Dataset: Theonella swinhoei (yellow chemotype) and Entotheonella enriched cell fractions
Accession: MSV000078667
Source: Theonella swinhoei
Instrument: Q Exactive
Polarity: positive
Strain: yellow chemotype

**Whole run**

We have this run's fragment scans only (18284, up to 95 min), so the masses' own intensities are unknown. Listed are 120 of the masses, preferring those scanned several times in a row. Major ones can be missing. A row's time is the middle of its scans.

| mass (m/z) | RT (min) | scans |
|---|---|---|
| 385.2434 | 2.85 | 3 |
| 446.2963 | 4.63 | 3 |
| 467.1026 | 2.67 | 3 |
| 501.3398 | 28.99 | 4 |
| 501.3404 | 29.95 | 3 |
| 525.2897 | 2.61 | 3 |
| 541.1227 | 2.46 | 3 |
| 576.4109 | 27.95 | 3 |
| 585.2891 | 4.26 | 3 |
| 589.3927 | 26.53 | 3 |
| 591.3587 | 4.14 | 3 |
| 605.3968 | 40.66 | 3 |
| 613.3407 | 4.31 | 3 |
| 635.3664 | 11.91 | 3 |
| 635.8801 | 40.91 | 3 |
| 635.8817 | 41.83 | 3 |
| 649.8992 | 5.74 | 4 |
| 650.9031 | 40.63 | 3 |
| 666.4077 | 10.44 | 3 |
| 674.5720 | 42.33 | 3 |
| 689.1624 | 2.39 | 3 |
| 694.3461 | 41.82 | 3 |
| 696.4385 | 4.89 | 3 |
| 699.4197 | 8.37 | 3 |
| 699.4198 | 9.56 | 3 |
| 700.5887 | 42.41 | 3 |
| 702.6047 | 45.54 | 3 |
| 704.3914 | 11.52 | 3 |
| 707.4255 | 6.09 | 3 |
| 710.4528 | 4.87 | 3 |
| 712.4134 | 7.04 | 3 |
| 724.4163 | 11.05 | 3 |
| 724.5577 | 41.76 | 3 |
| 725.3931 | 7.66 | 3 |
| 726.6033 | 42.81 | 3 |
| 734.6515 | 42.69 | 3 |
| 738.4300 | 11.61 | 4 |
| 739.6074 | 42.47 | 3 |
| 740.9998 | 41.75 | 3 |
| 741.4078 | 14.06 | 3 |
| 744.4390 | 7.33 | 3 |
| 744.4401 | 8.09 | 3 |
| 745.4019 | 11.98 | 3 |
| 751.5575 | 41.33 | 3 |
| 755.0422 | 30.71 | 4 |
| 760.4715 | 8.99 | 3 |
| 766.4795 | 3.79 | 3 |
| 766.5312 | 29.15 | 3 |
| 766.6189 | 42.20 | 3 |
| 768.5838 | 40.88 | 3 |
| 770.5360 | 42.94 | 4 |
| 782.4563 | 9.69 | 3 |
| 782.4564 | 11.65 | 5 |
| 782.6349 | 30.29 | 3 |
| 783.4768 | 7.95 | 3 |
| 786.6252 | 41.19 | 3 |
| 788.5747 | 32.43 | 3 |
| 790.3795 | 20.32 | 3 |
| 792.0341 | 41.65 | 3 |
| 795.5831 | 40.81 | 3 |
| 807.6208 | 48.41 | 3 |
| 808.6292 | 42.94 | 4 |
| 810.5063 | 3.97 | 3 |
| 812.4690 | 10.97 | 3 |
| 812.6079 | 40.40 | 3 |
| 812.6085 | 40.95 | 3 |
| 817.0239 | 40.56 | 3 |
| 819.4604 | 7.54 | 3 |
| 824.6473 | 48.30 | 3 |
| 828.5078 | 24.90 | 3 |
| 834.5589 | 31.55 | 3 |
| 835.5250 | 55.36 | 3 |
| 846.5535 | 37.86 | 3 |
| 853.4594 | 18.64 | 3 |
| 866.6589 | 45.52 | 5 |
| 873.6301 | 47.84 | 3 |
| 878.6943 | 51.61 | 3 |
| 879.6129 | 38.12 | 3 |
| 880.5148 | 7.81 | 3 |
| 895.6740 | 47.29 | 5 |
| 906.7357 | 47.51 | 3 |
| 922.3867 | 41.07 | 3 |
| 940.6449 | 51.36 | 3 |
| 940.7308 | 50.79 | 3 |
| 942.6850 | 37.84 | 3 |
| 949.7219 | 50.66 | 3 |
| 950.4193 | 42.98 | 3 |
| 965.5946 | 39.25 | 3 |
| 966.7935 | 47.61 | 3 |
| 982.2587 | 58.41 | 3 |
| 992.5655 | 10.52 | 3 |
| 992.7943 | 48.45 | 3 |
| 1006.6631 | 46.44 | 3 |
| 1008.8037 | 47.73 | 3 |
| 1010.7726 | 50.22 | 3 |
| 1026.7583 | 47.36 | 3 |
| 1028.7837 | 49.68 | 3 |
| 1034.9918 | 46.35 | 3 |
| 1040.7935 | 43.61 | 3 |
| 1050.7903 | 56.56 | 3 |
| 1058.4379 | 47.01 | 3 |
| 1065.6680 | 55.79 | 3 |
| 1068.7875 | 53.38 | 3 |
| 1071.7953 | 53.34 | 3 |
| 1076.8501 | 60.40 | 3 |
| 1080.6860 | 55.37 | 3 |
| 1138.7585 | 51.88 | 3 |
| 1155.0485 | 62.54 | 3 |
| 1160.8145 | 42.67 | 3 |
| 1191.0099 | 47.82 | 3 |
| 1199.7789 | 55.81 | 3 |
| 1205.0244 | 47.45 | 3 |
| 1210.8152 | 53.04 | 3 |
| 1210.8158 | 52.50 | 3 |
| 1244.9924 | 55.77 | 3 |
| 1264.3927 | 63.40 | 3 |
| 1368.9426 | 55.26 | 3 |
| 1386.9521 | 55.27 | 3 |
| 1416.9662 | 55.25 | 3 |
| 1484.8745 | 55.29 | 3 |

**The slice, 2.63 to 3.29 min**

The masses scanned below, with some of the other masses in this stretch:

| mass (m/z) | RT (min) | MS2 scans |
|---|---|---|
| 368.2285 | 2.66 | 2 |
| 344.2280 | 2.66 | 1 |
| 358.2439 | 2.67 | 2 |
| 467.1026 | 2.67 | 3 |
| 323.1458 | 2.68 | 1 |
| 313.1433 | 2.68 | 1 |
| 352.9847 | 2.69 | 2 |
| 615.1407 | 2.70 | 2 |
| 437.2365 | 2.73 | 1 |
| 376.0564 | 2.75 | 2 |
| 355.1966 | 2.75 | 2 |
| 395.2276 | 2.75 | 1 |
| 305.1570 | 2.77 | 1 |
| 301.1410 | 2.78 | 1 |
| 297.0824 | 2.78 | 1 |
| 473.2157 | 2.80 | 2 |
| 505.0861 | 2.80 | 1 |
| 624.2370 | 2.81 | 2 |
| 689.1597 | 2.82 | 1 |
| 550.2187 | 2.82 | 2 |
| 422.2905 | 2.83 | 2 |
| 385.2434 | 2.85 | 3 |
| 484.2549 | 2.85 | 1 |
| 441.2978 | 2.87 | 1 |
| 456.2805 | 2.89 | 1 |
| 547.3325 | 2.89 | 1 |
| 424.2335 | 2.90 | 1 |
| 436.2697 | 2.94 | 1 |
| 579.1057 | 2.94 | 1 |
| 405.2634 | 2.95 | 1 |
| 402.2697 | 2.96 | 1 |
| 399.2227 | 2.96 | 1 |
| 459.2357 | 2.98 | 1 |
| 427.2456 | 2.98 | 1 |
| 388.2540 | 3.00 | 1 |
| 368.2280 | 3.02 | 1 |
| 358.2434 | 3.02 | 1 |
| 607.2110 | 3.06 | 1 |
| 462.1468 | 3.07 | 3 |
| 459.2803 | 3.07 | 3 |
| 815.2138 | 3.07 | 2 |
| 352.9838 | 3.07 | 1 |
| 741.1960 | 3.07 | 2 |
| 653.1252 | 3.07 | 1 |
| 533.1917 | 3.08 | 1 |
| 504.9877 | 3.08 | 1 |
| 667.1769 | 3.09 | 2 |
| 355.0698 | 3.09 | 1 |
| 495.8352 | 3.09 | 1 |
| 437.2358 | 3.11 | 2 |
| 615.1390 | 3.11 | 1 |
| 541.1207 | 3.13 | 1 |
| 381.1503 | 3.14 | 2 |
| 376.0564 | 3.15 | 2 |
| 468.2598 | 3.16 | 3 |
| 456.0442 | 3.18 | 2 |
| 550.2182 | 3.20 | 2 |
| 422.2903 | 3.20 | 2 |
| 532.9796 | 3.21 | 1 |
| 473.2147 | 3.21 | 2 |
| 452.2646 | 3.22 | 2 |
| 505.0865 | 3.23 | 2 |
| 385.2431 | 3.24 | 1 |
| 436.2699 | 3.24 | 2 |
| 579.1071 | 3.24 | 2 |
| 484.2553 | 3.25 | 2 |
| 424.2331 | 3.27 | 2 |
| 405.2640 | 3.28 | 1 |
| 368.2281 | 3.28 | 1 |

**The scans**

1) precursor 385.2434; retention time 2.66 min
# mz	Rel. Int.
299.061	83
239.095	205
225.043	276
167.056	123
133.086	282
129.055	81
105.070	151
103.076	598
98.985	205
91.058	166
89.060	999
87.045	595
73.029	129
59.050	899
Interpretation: Ion formula probably C17H37O9+.
Structure candidates for C17H36O9 [M+H]+, most likely first: COCCOCCOCCOCCOCCOCCOCCOCCO: 0.23 | something else: 0.77
Peak formulas, by exact mass: 59.050 = C3H7O+ | 73.029 = C3H5O2+ | 87.045 = C4H7O2+ | 89.060 = C4H9O2+ | 103.076 = C5H11O2+ | 105.070 = C8H9+ | 129.055 = C6H9O3+ | 167.056 = C5H11O6+

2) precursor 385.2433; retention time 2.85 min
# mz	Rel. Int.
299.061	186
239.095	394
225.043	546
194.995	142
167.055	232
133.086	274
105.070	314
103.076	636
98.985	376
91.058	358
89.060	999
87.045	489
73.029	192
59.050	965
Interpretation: Ion formula probably C17H37O9+. This ion alone may not settle the call.
Peak formulas, by exact mass: 59.050 = C3H7O+ | 73.029 = C3H5O2+ | 87.045 = C4H7O2+ | 89.060 = C4H9O2+ | 103.076 = C5H11O2+ | 105.070 = C8H9+ | 167.055 = C5H11O6+

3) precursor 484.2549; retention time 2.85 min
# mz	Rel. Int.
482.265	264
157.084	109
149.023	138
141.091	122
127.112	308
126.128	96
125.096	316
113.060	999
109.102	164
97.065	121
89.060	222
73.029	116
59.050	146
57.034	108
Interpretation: Ion formula probably C24H38NO9+. The call may need more than this one scan.
Peak formulas, by exact mass: 57.034 = C3H5O+ | 59.050 = C3H7O+ | 73.029 = C3H5O2+ | 89.060 = C4H9O2+ | 97.065 = C6H9O+ | 109.102 = C8H13+ | 113.060 = C6H9O2+ | 125.096 = C8H13O+ | 127.112 = C8H15O+ | 141.091 = C8H13O2+

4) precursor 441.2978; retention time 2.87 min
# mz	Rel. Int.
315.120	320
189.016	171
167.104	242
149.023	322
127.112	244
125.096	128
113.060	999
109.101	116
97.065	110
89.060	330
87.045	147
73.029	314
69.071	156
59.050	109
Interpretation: [M+Na]+ of C26H42O4; a weak lead is Diisononyl phthalate, CC(C)CCCCCCOC(=O)c1ccccc1C(=O)OCCCCCCC(C)C or something close to it. Likely class: Benzene and substituted derivatives. This ion alone may not settle the call.
Peak formulas, by exact mass: 59.050 = C3H7O+ | 69.071 = C5H9+ | 73.029 = C3H5O2+ | 87.045 = C4H7O2+ | 97.065 = C6H9O+ | 109.101 = C8H13+ | 113.060 = C6H9O2+ | 125.096 = C8H13O+ | 127.112 = C8H15O+ | 167.104 = C8H16NaO2+ | 189.016 = C8H6NaO4+

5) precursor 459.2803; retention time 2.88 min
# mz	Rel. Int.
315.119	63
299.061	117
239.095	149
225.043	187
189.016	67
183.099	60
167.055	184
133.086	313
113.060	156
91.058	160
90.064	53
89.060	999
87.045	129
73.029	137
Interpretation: decaethylene glycol, OCCOCCOCCOCCOCCOCCOCCOCCOCCOCCO; C20H42O11, [M+H]+. No standard was run.
Peak formulas, by exact mass: 73.029 = C3H5O2+ | 87.045 = C4H7O2+ | 89.060 = C4H9O2+ from *CCOCCO | 113.060 = C6H9O2+ | 167.055 = C5H11O6+ | 239.095 = C12H15O5+

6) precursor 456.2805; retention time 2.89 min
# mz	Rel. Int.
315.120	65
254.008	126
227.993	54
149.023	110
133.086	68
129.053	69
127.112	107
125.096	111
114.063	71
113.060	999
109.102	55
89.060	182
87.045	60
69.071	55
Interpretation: Fragments with one fitting formula: 89.060 C4H9O2+, 87.045 C4H7O2+, 69.071 C5H9+. No formula scored well. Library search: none.

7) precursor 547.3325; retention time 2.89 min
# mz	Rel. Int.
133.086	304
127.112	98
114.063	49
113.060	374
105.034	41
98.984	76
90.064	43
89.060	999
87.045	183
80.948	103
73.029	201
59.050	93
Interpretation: Fragments with one fitting formula: 89.060 C4H9O2+, 87.045 C4H7O2+, 73.029 C3H5O2+, 59.050 C3H7O+. Formula candidates: C24H51O13+, score 0.28. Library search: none.

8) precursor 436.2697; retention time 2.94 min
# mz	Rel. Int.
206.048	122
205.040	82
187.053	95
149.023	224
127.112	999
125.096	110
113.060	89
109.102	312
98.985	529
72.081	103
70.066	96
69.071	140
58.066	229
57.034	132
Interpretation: Fragments with one fitting formula: 72.081 C4H10N+, 70.066 C4H8N+, 69.071 C5H9+, 58.066 C3H8N+, 57.034 C3H5O+. No formula scored well. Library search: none.

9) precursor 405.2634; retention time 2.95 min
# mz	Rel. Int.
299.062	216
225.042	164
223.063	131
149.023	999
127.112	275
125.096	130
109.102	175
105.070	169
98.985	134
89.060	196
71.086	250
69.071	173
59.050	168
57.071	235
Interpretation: Ion formula probably C24H37O5+. This ion alone may not settle the call.
Peak formulas, by exact mass: 57.071 = C4H9+ | 59.050 = C3H7O+ | 69.071 = C5H9+ | 71.086 = C5H11+ | 105.070 = C8H9+ | 109.102 = C8H13+ | 125.096 = C8H13O+ | 127.112 = C8H15O+ | 223.063 = C11H11O5+

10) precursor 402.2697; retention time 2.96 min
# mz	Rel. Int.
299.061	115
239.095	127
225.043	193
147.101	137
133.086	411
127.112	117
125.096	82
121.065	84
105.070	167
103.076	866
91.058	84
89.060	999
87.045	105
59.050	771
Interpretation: Tentatively COCCOCCOCCOCCOCCOCCOCCOCCO (C17H36O9, [M+NH4]+). Likely class: Organooxygen compounds.
Structure candidates for C17H36O9 [M+NH4]+, most likely first: COCCOCCOCCOCCOCCOCCOCCOCCO: 0.56 | something else: 0.44
Peak formulas, by exact mass: 59.050 = C3H7O+ | 87.045 = C4H7O2+ | 89.060 = C4H9O2+ | 103.076 = C5H11O2+ | 105.070 = C8H9+ | 121.065 = C8H9O+ | 125.096 = C8H13O+ | 127.112 = C8H15O+ | 147.101 = C7H15O3+

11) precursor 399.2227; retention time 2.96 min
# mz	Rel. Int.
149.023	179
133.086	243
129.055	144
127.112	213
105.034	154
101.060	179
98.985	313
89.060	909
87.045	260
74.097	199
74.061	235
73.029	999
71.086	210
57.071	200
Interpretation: Fragments with one fitting formula: 89.060 C4H9O2+, 87.045 C4H7O2+, 74.097 C4H12N+, 74.061 C3H8NO+, 73.029 C3H5O2+, 71.086 C5H11+, 57.071 C4H9+. No formula scored well. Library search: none.

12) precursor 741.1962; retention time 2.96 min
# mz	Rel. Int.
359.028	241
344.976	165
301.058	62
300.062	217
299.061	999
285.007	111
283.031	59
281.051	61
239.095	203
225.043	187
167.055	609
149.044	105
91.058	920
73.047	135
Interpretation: Reads as siloxane background ion.

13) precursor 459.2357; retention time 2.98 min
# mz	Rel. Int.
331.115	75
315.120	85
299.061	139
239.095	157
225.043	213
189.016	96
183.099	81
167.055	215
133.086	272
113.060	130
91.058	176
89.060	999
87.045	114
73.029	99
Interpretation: Fragments with one fitting formula: 89.060 C4H9O2+, 87.045 C4H7O2+, 73.029 C3H5O2+. No formula scored well. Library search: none.

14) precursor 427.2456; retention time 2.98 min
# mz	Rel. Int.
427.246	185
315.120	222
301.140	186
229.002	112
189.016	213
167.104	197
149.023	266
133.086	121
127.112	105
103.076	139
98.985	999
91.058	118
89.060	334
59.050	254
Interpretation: Ion C24H36NaO5+, likely [M+Na]+ of C24H36O5; structure open. Likely class: Benzene and substituted derivatives. This ion alone may not settle the call.
Peak formulas, by exact mass: 59.050 = C3H7O+ | 103.076 = C5H11O2+ | 127.112 = C8H15O+ | 167.104 = C8H16NaO2+ | 189.016 = C8H6NaO4+ | 301.140 = C16H22NaO4+ | 315.120 = C16H20NaO5+ | 427.246 = C24H36NaO5+ (precursor)

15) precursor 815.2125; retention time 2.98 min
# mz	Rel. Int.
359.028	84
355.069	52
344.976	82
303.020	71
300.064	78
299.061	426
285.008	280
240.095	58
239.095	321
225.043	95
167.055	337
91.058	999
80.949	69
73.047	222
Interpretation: Reads as siloxane background ion.

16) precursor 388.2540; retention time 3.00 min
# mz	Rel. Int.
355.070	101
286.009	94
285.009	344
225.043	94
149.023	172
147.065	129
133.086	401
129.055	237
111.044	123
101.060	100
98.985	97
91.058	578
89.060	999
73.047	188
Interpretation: [M+NH4]+ of C16H34O9; a weak lead is Octaethylene glycol, OCCOCCOCCOCCOCCOCCOCCOCCO or something close to it.
Structure candidates for C16H34O9 [M+NH4]+, most likely first: Octaethylene glycol, OCCOCCOCCOCCOCCOCCOCCOCCO: 0.29 | something else: 0.71
Peak formulas, by exact mass: 89.060 = C4H9O2+ | 101.060 = C5H9O2+ | 111.044 = C6H7O2+ | 129.055 = C6H9O3+ | 147.065 = C6H11O4+

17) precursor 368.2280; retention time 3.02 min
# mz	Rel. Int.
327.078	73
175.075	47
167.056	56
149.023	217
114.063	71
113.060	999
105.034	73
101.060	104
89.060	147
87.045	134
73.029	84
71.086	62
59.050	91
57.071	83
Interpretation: Ion C16H34NO8+, likely [M+NH4]+ of C16H30O8; structure open.
Structure candidates for C16H30O8 [M+NH4]+, most likely first: C=C(C)C(=O)OCCOCCOCCOCCOCCOCCO: 0.24 | something else: 0.76
Peak formulas, by exact mass: 57.071 = C4H9+ | 59.050 = C3H7O+ | 71.086 = C5H11+ | 73.029 = C3H5O2+ | 87.045 = C4H7O2+ | 89.060 = C4H9O2+ | 101.060 = C5H9O2+ | 105.034 = C7H5O+ | 113.060 = C6H9O2+ | 167.056 = C5H11O6+ | 175.075 = C11H11O2+

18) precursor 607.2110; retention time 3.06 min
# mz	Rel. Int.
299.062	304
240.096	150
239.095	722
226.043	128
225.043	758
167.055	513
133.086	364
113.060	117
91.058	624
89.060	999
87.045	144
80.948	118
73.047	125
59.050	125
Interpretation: Reads as siloxane background ion.

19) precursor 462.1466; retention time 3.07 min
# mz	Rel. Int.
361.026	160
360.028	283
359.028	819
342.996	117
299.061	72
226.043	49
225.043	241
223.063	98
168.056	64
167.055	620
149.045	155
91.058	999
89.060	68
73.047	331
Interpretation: Reads as siloxane background ion.

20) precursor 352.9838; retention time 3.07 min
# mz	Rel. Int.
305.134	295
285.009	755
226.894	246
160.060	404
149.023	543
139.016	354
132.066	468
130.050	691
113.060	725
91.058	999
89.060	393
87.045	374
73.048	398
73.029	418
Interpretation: Fragments with one fitting formula: 132.066 C5H10NO3+, 89.060 C4H9O2+, 87.045 C4H7O2+, 73.029 C3H5O2+. No formula scored well. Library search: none.

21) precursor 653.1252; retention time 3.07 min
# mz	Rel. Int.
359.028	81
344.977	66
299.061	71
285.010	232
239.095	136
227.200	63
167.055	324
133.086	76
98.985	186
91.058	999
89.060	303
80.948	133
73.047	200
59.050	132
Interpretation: Fragments with one fitting formula: 89.060 C4H9O2+, 59.050 C3H7O+. No formula scored well. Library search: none.

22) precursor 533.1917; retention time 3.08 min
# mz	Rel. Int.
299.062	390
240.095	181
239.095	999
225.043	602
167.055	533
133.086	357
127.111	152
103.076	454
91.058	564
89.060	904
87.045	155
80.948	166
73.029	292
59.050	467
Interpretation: Fragments with one fitting formula: 89.060 C4H9O2+, 87.045 C4H7O2+, 73.029 C3H5O2+, 59.050 C3H7O+. No formula scored well. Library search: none.

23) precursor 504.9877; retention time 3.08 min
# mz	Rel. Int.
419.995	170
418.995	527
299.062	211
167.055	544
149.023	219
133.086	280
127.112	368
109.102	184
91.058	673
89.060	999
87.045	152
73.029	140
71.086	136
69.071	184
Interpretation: Fragments with one fitting formula: 89.060 C4H9O2+, 87.045 C4H7O2+, 73.029 C3H5O2+, 71.086 C5H11+, 69.071 C5H9+. No formula scored well. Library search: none.

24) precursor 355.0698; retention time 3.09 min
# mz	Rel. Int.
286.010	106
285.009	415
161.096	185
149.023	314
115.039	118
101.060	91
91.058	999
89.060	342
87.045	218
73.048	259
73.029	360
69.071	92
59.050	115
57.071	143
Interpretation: Fragments with one fitting formula: 89.060 C4H9O2+, 87.045 C4H7O2+, 73.029 C3H5O2+, 69.071 C5H9+, 59.050 C3H7O+, 57.071 C4H9+. No formula scored well. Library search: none.

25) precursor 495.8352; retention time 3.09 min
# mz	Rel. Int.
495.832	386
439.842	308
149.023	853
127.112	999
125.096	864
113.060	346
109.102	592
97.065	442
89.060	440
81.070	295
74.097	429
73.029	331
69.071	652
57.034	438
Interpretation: Fragments with one fitting formula: 89.060 C4H9O2+, 74.097 C4H12N+, 73.029 C3H5O2+, 69.071 C5H9+, 57.034 C3H5O+. No formula scored well. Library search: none.

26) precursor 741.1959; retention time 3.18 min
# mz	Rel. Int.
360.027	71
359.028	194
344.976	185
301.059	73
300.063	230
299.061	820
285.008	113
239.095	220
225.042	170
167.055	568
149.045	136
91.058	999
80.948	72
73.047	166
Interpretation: Reads as siloxane background ion.

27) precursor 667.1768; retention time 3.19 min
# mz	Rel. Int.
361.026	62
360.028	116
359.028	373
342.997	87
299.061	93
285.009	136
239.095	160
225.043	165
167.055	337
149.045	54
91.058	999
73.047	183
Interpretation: Reads as siloxane background ion.

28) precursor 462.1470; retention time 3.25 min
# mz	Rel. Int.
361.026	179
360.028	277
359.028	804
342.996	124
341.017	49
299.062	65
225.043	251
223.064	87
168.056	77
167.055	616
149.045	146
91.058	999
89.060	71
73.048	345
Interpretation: Reads as siloxane background ion.

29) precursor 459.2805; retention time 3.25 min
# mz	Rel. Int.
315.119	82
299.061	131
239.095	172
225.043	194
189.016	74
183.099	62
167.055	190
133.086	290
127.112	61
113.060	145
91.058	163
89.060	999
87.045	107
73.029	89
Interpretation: decaethylene glycol, OCCOCCOCCOCCOCCOCCOCCOCCOCCOCCO; C20H42O11, [M+H]+. No standard was run.
Peak formulas, by exact mass: 73.029 = C3H5O2+ | 87.045 = C4H7O2+ | 89.060 = C4H9O2+ from *CCOCCO | 113.060 = C6H9O2+ | 127.112 = C8H15O+ | 167.055 = C5H11O6+ | 239.095 = C12H15O5+

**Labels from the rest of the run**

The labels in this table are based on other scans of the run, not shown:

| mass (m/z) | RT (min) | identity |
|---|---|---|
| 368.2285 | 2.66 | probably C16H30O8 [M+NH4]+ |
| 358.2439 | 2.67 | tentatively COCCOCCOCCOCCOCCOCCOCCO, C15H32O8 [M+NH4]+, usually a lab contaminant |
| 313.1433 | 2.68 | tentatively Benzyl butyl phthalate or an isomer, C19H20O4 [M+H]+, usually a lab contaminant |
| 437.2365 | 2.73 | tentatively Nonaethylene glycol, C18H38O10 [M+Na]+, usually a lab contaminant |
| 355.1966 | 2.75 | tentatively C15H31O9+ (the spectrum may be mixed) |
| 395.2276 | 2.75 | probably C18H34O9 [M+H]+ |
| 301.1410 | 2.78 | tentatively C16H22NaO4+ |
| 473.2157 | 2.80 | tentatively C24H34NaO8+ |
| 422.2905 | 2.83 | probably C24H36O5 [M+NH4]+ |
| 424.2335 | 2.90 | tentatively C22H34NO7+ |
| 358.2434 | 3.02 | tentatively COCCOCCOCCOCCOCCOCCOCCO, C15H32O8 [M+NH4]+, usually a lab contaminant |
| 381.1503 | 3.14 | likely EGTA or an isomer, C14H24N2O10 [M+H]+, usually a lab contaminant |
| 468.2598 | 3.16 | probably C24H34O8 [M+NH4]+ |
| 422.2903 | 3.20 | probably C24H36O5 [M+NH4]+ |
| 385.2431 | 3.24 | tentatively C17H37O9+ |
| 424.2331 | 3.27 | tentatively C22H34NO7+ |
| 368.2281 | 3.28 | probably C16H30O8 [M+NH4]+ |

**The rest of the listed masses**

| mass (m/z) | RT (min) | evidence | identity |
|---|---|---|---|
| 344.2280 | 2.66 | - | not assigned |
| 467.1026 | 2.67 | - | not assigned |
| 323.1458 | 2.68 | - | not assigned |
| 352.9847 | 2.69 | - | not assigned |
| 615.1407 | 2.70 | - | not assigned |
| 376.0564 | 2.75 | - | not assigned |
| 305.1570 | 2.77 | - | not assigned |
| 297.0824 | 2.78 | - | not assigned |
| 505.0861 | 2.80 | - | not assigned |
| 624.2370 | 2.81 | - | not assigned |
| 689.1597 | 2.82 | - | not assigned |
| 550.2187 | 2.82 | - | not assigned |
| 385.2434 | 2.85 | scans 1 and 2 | tentatively C17H37O9+ |
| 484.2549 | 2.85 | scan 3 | tentatively C24H38NO9+ |
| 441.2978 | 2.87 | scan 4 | tentatively Diisononyl phthalate or an isomer, C26H42O4 [M+Na]+, usually a lab contaminant |
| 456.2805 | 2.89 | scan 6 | not assigned |
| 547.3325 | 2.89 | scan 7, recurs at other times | not assigned (perhaps background, or a peak's tail) |
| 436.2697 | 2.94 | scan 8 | not assigned |
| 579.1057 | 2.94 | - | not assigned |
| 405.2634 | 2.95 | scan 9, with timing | probably [M+H]+ of the molecule that gives 427.2456 (C24H36O5) |
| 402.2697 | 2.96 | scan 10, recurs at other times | tentatively COCCOCCOCCOCCOCCOCCOCCOCCO, C17H36O9 [M+NH4]+, usually a lab contaminant (perhaps background, or a peak's tail) |
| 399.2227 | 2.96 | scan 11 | not assigned |
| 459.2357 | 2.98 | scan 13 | not assigned |
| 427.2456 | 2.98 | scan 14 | probably C24H36O5 [M+Na]+ |
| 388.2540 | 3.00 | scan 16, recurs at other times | tentatively Octaethylene glycol or an isomer, C16H34O9 [M+NH4]+, usually a lab contaminant (perhaps background, or a peak's tail) |
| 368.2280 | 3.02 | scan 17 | probably C16H30O8 [M+NH4]+ |
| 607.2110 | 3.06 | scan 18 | probably a siloxane background ion |
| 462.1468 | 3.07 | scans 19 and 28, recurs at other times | probably a siloxane background ion (perhaps background, or a peak's tail) |
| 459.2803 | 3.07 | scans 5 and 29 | decaethylene glycol, C20H42O11 [M+H]+, usually a lab contaminant |
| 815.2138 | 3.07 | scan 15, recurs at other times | probably a siloxane background ion (perhaps background, or a peak's tail) |
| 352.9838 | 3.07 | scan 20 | not assigned |
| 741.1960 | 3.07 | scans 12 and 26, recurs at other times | probably a siloxane background ion (perhaps background, or a peak's tail) |
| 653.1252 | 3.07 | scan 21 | not assigned |
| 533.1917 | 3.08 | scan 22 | not assigned |
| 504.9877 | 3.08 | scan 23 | not assigned |
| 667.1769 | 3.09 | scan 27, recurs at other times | probably a siloxane background ion (perhaps background, or a peak's tail) |
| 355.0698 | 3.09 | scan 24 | not assigned |
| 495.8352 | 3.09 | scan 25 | not assigned |
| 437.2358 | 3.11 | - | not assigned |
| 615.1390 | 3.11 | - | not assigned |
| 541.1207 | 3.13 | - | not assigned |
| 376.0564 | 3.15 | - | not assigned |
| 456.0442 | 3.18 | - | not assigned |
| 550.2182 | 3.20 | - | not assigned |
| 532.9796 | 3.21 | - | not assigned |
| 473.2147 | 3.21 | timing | probably [M+Na]+ of the molecule that gives 468.2598 (C24H34O8) |
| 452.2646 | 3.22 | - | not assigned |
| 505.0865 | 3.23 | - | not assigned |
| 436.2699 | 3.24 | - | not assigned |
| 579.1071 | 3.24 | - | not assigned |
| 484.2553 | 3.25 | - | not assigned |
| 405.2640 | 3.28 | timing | probably [M+H]+ of the molecule that gives 422.2903 (C24H36O5) |

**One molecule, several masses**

- At 2.98 min, 2 masses probably come from one molecule, C24H36O5: 427.2456 [M+Na]+ and 405.2634 [M+H]+.
- At 3.16 min, 2 masses probably come from one molecule, C24H34O8: 468.2598 [M+NH4]+ and 473.2147 [M+Na]+.
- At 3.20 min, 2 masses probably come from one molecule, C24H36O5: 422.2903 [M+NH4]+ and 405.2640 [M+H]+.